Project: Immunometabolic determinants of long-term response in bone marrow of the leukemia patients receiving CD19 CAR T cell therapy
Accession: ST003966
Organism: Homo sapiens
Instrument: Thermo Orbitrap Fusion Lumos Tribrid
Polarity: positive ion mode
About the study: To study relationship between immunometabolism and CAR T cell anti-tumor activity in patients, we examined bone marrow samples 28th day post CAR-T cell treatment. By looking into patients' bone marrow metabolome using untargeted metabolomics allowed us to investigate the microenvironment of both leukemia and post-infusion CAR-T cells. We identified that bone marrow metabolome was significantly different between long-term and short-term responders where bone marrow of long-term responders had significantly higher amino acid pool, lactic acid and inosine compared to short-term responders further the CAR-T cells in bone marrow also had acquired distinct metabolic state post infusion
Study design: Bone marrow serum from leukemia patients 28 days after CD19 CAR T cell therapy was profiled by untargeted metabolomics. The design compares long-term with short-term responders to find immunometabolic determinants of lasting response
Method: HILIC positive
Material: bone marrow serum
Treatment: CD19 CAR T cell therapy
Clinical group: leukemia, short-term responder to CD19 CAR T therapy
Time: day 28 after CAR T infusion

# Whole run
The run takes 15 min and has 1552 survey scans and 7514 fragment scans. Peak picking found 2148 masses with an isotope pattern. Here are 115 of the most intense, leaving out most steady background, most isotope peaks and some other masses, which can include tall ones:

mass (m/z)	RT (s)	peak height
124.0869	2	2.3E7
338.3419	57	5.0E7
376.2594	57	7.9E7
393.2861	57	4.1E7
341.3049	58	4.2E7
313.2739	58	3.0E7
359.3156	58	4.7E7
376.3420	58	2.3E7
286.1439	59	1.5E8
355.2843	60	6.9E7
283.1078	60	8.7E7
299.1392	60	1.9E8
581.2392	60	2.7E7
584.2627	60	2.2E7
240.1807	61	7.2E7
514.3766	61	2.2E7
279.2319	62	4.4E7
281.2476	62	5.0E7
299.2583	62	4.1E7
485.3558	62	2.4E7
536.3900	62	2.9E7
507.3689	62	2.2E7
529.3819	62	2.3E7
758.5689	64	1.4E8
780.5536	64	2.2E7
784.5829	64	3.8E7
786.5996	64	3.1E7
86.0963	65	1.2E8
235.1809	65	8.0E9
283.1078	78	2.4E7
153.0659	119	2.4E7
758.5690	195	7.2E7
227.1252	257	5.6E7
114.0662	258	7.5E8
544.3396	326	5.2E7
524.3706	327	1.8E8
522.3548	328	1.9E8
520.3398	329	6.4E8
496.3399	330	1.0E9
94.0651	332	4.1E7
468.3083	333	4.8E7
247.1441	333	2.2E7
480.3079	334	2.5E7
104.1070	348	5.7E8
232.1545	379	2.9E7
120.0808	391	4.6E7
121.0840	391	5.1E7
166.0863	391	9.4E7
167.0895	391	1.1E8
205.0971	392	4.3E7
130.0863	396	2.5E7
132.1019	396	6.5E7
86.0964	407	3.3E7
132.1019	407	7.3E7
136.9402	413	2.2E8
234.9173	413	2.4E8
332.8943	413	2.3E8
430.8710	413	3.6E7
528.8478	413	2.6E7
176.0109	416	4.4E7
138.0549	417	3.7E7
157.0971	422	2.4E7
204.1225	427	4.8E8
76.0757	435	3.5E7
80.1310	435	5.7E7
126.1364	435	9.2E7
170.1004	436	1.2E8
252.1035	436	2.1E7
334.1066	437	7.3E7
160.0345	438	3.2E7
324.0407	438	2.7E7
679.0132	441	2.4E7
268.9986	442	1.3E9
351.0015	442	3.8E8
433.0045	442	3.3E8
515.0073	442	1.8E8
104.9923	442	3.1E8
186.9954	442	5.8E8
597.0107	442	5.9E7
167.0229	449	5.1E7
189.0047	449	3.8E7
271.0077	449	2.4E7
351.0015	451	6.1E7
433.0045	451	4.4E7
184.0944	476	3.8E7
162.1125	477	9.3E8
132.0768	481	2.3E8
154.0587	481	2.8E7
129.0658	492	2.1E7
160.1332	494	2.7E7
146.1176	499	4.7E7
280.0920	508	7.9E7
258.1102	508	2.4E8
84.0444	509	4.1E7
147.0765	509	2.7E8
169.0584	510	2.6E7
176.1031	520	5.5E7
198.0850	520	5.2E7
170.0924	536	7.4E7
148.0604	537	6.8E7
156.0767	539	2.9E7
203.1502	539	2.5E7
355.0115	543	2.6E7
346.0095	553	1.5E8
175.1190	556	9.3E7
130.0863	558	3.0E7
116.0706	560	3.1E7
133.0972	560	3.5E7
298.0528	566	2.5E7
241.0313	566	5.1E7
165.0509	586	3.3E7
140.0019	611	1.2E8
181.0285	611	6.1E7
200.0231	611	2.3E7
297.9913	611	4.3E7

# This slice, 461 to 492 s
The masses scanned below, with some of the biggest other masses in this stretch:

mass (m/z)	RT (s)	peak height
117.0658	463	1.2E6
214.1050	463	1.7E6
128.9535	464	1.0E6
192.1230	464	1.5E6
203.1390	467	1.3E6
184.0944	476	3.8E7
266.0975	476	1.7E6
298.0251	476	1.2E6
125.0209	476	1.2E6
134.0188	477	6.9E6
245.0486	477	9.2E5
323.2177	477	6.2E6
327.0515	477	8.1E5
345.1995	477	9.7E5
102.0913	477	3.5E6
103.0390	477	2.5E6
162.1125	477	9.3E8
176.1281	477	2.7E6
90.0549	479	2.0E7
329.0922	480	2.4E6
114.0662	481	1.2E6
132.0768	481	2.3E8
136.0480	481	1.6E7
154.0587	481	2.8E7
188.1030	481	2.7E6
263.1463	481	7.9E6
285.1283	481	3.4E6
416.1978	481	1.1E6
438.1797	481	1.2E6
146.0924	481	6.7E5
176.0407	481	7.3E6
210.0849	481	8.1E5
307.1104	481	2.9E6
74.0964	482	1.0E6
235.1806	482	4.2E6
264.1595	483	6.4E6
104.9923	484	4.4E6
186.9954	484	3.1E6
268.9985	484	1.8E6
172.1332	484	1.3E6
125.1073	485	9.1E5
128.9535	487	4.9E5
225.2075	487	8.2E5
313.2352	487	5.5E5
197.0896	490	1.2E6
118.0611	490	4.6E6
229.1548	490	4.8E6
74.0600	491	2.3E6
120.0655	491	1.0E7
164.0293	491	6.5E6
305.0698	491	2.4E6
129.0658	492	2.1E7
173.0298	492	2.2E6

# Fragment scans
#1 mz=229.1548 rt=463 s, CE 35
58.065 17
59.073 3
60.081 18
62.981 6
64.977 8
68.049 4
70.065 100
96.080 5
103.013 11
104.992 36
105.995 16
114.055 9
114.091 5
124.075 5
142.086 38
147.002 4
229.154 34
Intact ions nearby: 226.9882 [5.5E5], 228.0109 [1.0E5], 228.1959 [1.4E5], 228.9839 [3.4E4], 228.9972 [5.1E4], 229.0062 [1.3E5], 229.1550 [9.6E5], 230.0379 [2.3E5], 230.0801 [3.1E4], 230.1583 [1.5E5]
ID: Composition C11H21N2O3+; not identified further.
Fragment ions:
  58.065 C3H8N+
  60.081 C3H10N+
  68.049 C4H6N+
  70.065 C4H8N+
  96.080 C6H10N+
  103.013 C2H3N2O3+
  114.055 C5H8NO2+
  114.091 C6H12NO+
  124.075 C7H10NO+
  142.086 C7H12NO2+ loss of C4H9NO
  229.154 C11H21N2O3+ (precursor)

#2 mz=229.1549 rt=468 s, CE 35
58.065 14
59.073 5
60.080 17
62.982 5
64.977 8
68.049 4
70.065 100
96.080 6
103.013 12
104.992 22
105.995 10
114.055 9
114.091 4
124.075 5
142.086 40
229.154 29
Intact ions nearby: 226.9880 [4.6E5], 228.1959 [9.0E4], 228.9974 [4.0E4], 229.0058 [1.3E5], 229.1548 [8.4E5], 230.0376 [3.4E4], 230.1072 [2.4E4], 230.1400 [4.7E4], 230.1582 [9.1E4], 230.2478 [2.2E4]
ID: Composition C11H21N2O3+; not identified further. Likely class: Carboxylic acids and derivatives.
Fragment ions:
  58.065 C3H8N+
  60.080 C3H10N+
  70.065 C4H8N+
  96.080 C6H10N+
  103.013 C2H3N2O3+
  114.055 C5H8NO2+
  124.075 C7H10NO+
  142.086 C7H12NO2+ loss of C4H9NO
  229.154 C11H21N2O3+ (precursor)

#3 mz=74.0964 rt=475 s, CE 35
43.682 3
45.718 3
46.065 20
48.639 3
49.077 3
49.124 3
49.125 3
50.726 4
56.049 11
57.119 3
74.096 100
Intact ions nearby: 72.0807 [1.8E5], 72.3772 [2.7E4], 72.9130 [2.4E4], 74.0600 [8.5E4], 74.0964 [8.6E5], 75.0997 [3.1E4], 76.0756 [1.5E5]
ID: Composition C4H12N+; not identified further.

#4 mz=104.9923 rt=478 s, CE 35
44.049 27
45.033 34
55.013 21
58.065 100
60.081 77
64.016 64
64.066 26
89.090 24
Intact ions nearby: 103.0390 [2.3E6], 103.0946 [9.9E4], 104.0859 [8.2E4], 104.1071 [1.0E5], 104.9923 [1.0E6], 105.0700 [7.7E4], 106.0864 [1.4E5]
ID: No formula scored well. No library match.

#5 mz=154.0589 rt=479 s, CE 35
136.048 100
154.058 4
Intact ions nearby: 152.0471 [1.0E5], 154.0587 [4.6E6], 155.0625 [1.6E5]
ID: Likely Creatine, CN(CC(=O)O)C(=N)N (C4H9N3O2, [M+Na]+).
Fragment ions:
  136.048 C4H7N3NaO+ loss of H2O
  154.058 C4H9N3NaO2+ (precursor)
Structure candidates for C4H9N3O2 [M+Na]+, most likely first:
  0.72 Creatine, CN(CC(=O)O)C(=N)N
  0.28 not listed

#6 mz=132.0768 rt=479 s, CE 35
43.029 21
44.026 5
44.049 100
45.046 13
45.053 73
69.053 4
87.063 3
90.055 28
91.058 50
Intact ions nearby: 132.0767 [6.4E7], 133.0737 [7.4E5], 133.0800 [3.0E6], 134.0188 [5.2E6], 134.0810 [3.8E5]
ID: Elutes with scan 5, and together they fit one molecule, C4H9N3O2, as [M+Na]+ there and [M+H]+ here. Tentatively Creatine, CN(CC(=O)O)C(=N)N (C4H9N3O2, [M+H]+). Likely class: Carboxylic acids and derivatives.
Fragment ions:
  44.049 C2H6N+ loss of C2H4N2O2
  90.055 C3H8NO2+ loss of CH2N2
Structure candidates for C4H9N3O2 [M+H]+, most likely first:
  0.51 Creatine, CN(CC(=O)O)C(=N)N
  0.05 2-carbamimidamidopropanoic acid, CC(NC(=N)N)C(=O)O
  0.44 not listed

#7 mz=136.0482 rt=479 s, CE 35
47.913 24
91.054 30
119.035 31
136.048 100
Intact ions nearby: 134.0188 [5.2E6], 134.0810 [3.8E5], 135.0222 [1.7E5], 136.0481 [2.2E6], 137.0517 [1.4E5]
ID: Comes out with scan 5, whose fragments include this mass, so it may be a piece formed before the scan. Going by this scan only: Best ion formula, uncertain: C4H7N3NaO+. This ion alone may not settle the call.

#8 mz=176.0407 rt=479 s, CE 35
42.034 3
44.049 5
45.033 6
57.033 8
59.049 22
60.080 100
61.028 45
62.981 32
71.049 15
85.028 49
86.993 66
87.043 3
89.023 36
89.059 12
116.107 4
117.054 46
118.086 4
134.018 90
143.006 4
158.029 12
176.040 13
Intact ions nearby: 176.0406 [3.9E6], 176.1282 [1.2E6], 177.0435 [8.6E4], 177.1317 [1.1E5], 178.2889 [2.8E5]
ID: Appears at about the same time as scan 5, and the two masses fit one molecule, C4H9N3O2, as [M+Na]+ there and [M+2Na-H]+ here. Without that clue: Precursor loses H2O to 158.029. Small ions: 85.028 C4H5O2+. No formula scored well. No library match.

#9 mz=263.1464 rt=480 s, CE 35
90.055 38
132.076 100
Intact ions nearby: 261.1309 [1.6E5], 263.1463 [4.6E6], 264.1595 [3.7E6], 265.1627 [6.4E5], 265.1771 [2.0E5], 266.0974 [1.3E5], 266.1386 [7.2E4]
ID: Appears at about the same time as scan 5, and together they fit one molecule, C4H9N3O2, as [M+Na]+ there and [2M+H]+ here. So this ion is probably C8H19N6O4+.
Fragment ions:
  90.055 C3H8NO2+
  132.076 C4H10N3O2+

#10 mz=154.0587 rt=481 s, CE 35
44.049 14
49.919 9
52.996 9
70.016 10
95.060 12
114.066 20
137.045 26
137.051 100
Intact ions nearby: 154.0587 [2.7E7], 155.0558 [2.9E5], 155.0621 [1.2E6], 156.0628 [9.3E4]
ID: Composition C4H9N3NaO2+; not identified further. This ion alone may not settle the call. Much of the strong signal is not assigned to this ion.

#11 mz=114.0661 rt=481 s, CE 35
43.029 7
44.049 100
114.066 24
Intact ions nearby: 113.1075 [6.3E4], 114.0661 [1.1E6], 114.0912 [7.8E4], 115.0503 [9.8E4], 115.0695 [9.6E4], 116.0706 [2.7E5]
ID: Comes out with scan 10, which has this ion among its fragments, so it may be a piece broken off in the ion source. Without that clue: [M+H]+ of C4H7N3O; probably Creatinine, CN1CC(=O)NC1=N or a near isomer.
Fragment ions:
  44.049 C2H6N+ loss of C2H2N2O
  114.066 C4H8N3O+ (precursor)
Structure candidates for C4H7N3O [M+H]+, most likely first:
  0.35 Creatinine, CN1CC(=O)NC1=N
  0.65 not listed

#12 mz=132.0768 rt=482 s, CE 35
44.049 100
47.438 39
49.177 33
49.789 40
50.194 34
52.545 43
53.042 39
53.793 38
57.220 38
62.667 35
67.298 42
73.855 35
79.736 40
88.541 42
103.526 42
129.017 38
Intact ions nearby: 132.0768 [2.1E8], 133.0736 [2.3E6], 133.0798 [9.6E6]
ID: Appears at about the same time as scan 5, and the two masses fit one molecule, C4H9N3O2, as [M+Na]+ there and [M+H]+ here. The ion is then C4H10N3O2+.

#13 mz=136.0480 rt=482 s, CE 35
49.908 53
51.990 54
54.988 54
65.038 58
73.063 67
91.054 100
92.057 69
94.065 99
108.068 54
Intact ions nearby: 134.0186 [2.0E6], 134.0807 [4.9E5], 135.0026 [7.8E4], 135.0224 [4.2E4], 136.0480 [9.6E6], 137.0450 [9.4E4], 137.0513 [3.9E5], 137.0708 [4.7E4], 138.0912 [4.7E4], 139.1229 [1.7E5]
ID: Comes out with scan 5, which has this ion among its fragments, so it may be a piece formed before the scan. Without that clue: Best ion formula, uncertain: C4H7N3NaO+. This ion alone may not settle the call. Much of the strong signal is not assigned to this ion.

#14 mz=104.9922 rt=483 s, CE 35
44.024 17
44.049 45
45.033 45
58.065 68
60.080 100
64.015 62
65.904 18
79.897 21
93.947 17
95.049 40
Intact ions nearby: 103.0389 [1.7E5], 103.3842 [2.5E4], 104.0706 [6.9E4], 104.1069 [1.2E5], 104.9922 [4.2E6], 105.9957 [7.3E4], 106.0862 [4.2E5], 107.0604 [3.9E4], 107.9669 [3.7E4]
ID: No formula scored well. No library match.

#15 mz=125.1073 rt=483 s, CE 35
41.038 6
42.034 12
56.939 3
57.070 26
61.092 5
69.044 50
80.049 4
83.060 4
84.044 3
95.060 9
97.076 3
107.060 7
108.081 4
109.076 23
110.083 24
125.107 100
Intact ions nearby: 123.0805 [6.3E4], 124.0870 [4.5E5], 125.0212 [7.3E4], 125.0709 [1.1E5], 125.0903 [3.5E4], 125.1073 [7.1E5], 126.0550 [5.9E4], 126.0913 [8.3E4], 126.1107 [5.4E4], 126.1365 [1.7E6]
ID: Composition C7H13N2+; not identified further. Likely class: Azoles.
Fragment ions:
  41.038 C3H5+ loss of C4H8N2
  42.034 C2H4N+ loss of C5H9N
  57.070 C4H9+ loss of C3H4N2
  69.044 C3H5N2+ loss of C4H8
  80.049 C5H6N+ loss of C2H7N
  83.060 C4H7N2+ loss of C3H6
  95.060 C5H7N2+ loss of C2H6
  97.076 C5H9N2+ loss of C2H4
  108.081 C7H10N+ loss of NH3
  109.076 C6H9N2+ loss of CH4
  125.107 C7H13N2+ (precursor)

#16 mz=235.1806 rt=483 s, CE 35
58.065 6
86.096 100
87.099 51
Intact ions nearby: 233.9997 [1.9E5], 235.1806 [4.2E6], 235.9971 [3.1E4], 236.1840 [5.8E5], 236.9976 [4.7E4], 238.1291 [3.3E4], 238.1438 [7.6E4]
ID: C14H23N2O+; most likely C14H22N2O as [M+H]+. No structure assigned.
Fragment ions:
  58.065 C3H8N+
  86.096 C5H12N+

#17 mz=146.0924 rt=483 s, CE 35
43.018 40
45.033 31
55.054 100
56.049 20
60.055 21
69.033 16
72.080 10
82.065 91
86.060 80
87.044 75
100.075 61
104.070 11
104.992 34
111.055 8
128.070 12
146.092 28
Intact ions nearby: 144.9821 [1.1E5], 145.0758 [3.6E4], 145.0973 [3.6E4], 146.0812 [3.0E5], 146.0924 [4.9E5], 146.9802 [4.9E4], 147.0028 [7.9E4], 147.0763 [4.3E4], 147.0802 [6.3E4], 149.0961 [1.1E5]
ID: Composition C5H12N3O2+; not identified further. Likely class: Carboxylic acids and derivatives.
Fragment ions:
  43.018 C2H3O+
  45.033 C2H5O+
  55.054 C4H7+ loss of CH5N3O2
  56.049 C3H6N+ loss of C2H6N2O2
  69.033 C4H5O+ loss of CH7N3O
  72.080 C4H10N+ loss of CH2N2O2
  86.060 C4H8NO+ loss of CH4N2O
  87.044 C4H7O2+ loss of CH5N3
  104.070 C4H10NO2+ loss of CH2N2
  111.055 C5H7N2O+ loss of H2O + NH3
  146.092 C5H12N3O2+ (precursor)

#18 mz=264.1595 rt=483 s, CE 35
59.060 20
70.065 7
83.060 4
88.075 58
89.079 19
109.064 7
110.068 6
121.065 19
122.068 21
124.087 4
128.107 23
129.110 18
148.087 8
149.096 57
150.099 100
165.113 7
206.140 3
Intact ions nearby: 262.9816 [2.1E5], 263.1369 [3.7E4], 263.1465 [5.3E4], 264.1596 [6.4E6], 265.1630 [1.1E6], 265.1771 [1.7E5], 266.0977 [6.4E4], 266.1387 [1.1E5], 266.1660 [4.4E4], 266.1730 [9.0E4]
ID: C15H22NO3+; most likely C15H21NO3 as [M+H]+. No structure assigned. Much of the strong signal is not assigned to this ion.

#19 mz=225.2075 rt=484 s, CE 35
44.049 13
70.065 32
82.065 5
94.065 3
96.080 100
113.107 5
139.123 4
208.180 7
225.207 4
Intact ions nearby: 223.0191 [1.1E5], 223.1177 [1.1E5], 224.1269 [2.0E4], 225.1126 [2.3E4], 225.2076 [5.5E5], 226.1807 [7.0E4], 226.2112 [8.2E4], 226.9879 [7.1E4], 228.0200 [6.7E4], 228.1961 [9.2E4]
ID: C12H25N4+; most likely C12H24N4 as [M+H]+. No structure assigned.
Fragment ions:
  44.049 C2H6N+
  70.065 C4H8N+
  82.065 C5H8N+
  96.080 C6H10N+
  113.107 C6H13N2+
  208.180 C12H22N3+ loss of NH3
  225.207 C12H25N4+ (precursor)
Structure candidates for C12H24N4 [M+H]+, most likely first:
  0.16 CC1CC2NC(C)NC3NC(C)CC(N1)C23
  0.08 5,12-dimethyl-1,4,8,11-tetrazacyclotetradeca-4,11-diene, CC1=NCCNCCC(C)=NCCNCC1
  0.07 CC1CC2NC(C)CC3NC(C)CC(N1)N32
  0.69 not listed

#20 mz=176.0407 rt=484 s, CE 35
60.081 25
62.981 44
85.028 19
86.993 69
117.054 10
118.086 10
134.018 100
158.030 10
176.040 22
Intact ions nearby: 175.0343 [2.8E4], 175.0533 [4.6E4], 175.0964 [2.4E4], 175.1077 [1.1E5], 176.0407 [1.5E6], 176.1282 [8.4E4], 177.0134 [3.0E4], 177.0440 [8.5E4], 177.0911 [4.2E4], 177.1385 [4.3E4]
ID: Elutes with scan 5, and together they fit one molecule, C4H9N3O2, as [M+Na]+ there and [M+2Na-H]+ here. From this scan alone: Precursor loses H2O to 158.030. No formula scored well. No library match.

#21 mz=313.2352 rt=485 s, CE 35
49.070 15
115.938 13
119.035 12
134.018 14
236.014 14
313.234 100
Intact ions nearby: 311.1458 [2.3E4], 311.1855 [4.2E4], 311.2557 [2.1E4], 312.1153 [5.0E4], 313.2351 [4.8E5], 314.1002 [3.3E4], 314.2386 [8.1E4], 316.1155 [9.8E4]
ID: Composition C16H34NaO4+; not identified further. This ion alone may not settle the call.

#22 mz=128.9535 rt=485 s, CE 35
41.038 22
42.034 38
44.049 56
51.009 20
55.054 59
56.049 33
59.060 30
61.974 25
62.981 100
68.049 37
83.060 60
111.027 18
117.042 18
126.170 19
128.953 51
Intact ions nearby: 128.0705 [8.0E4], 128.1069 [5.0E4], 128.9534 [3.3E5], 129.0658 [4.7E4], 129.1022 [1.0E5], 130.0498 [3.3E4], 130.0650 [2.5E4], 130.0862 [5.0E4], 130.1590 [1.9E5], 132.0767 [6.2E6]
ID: No formula scored well. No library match.

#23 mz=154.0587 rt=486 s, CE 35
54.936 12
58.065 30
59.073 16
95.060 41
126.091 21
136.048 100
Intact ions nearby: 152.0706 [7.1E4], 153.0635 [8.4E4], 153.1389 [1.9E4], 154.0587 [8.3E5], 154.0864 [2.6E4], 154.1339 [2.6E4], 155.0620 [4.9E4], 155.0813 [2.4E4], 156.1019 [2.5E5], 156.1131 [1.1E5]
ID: Composition C4H9N3NaO2+; not identified further. Likely class: Carboxylic acids and derivatives. A better scan would help confirm this.
Fragment ions:
  58.065 C3H8N+ loss of CHN2NaO2
  136.048 C4H7N3NaO+ loss of H2O
Structure candidates for C4H9N3O2 [M+Na]+, most likely first:
  0.37 Creatine, CN(CC(=O)O)C(=N)N
  0.63 not listed

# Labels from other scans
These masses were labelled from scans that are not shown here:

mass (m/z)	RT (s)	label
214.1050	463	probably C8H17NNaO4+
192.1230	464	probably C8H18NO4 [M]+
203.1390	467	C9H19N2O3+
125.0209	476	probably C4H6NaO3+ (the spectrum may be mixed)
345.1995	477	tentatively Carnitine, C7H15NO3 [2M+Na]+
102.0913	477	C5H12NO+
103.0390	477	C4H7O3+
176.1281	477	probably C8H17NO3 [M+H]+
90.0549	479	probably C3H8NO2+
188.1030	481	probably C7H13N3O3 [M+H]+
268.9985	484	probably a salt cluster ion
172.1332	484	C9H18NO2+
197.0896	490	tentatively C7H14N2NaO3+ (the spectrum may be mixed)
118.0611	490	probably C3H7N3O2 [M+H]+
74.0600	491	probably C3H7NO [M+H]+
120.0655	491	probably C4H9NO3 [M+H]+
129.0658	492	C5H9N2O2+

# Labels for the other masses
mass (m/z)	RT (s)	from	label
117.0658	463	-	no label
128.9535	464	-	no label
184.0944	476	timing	probably [M+Na]+ of the molecule that gives 345.1995 (tentatively Carnitine)
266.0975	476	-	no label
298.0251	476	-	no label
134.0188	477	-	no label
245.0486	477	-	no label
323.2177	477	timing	probably [2M+H]+ of the molecule that gives 345.1995 (tentatively Carnitine)
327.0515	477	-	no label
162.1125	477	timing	probably [M+H]+ of the molecule that gives 345.1995 (tentatively Carnitine)
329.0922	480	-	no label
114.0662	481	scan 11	likely Creatinine or an isomer, C4H7N3O [M+H]+
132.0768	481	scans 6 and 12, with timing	probably [M+H]+ of the molecule that gives 154.0587 (likely Creatine)
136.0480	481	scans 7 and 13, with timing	C4H7N3NaO+, probably an in-source fragment of the molecule that gives 154.0587 (likely Creatine)
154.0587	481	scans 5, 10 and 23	likely Creatine, C4H9N3O2 [M+Na]+
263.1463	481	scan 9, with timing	probably [2M+H]+ of the molecule that gives 154.0587 (likely Creatine)
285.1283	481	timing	probably [2M+Na]+ of the molecule that gives 154.0587 (likely Creatine)
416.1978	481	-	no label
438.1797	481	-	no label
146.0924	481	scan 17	C5H12N3O2+
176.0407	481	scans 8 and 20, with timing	probably [M+2Na-H]+ of the molecule that gives 154.0587 (likely Creatine)
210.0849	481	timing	probably [M+Na]+ of the molecule that gives 188.1030 (C7H13N3O3)
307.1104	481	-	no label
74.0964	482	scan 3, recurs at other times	probably C4H12N+ (perhaps background, or a peak's tail)
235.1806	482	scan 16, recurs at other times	probably C14H22N2O [M+H]+ (perhaps background, or a peak's tail)
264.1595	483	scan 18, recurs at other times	probably C15H21NO3 [M+H]+ (the spectrum may be mixed) (perhaps background, or a peak's tail)
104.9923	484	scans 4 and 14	no label
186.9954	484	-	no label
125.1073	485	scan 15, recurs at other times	C7H13N2+ (perhaps background, or a peak's tail)
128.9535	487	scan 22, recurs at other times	no label (perhaps background, or a peak's tail)
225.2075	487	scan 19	probably C12H24N4 [M+H]+
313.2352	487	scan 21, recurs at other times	probably C16H34NaO4+ (perhaps background, or a peak's tail)
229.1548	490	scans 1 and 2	C11H21N2O3+
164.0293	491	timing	probably [M+2Na-H]+ of the molecule that gives 120.0655 (C4H9NO3)
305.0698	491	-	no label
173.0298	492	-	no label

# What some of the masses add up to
- At 477 s, 4 masses probably come from one molecule, tentatively Carnitine (C7H15NO3): 345.1995 [2M+Na]+, 162.1125 [M+H]+, 184.0944 [M+Na]+ and 323.2177 [2M+H]+.
- At 481 s, 6 masses probably come from one molecule, likely Creatine (C4H9N3O2): 154.0587 [M+Na]+, 132.0768 [M+H]+, 176.0407 [M+2Na-H]+, 263.1463 [2M+H]+, 285.1283 [2M+Na]+ and 136.0480 fragment.
- At 481 s, 2 masses probably come from one molecule, C7H13N3O3: 188.1030 [M+H]+ and 210.0849 [M+Na]+.
- At 491 s, 2 masses probably come from one molecule, C4H9NO3: 120.0655 [M+H]+ and 164.0293 [M+2Na-H]+.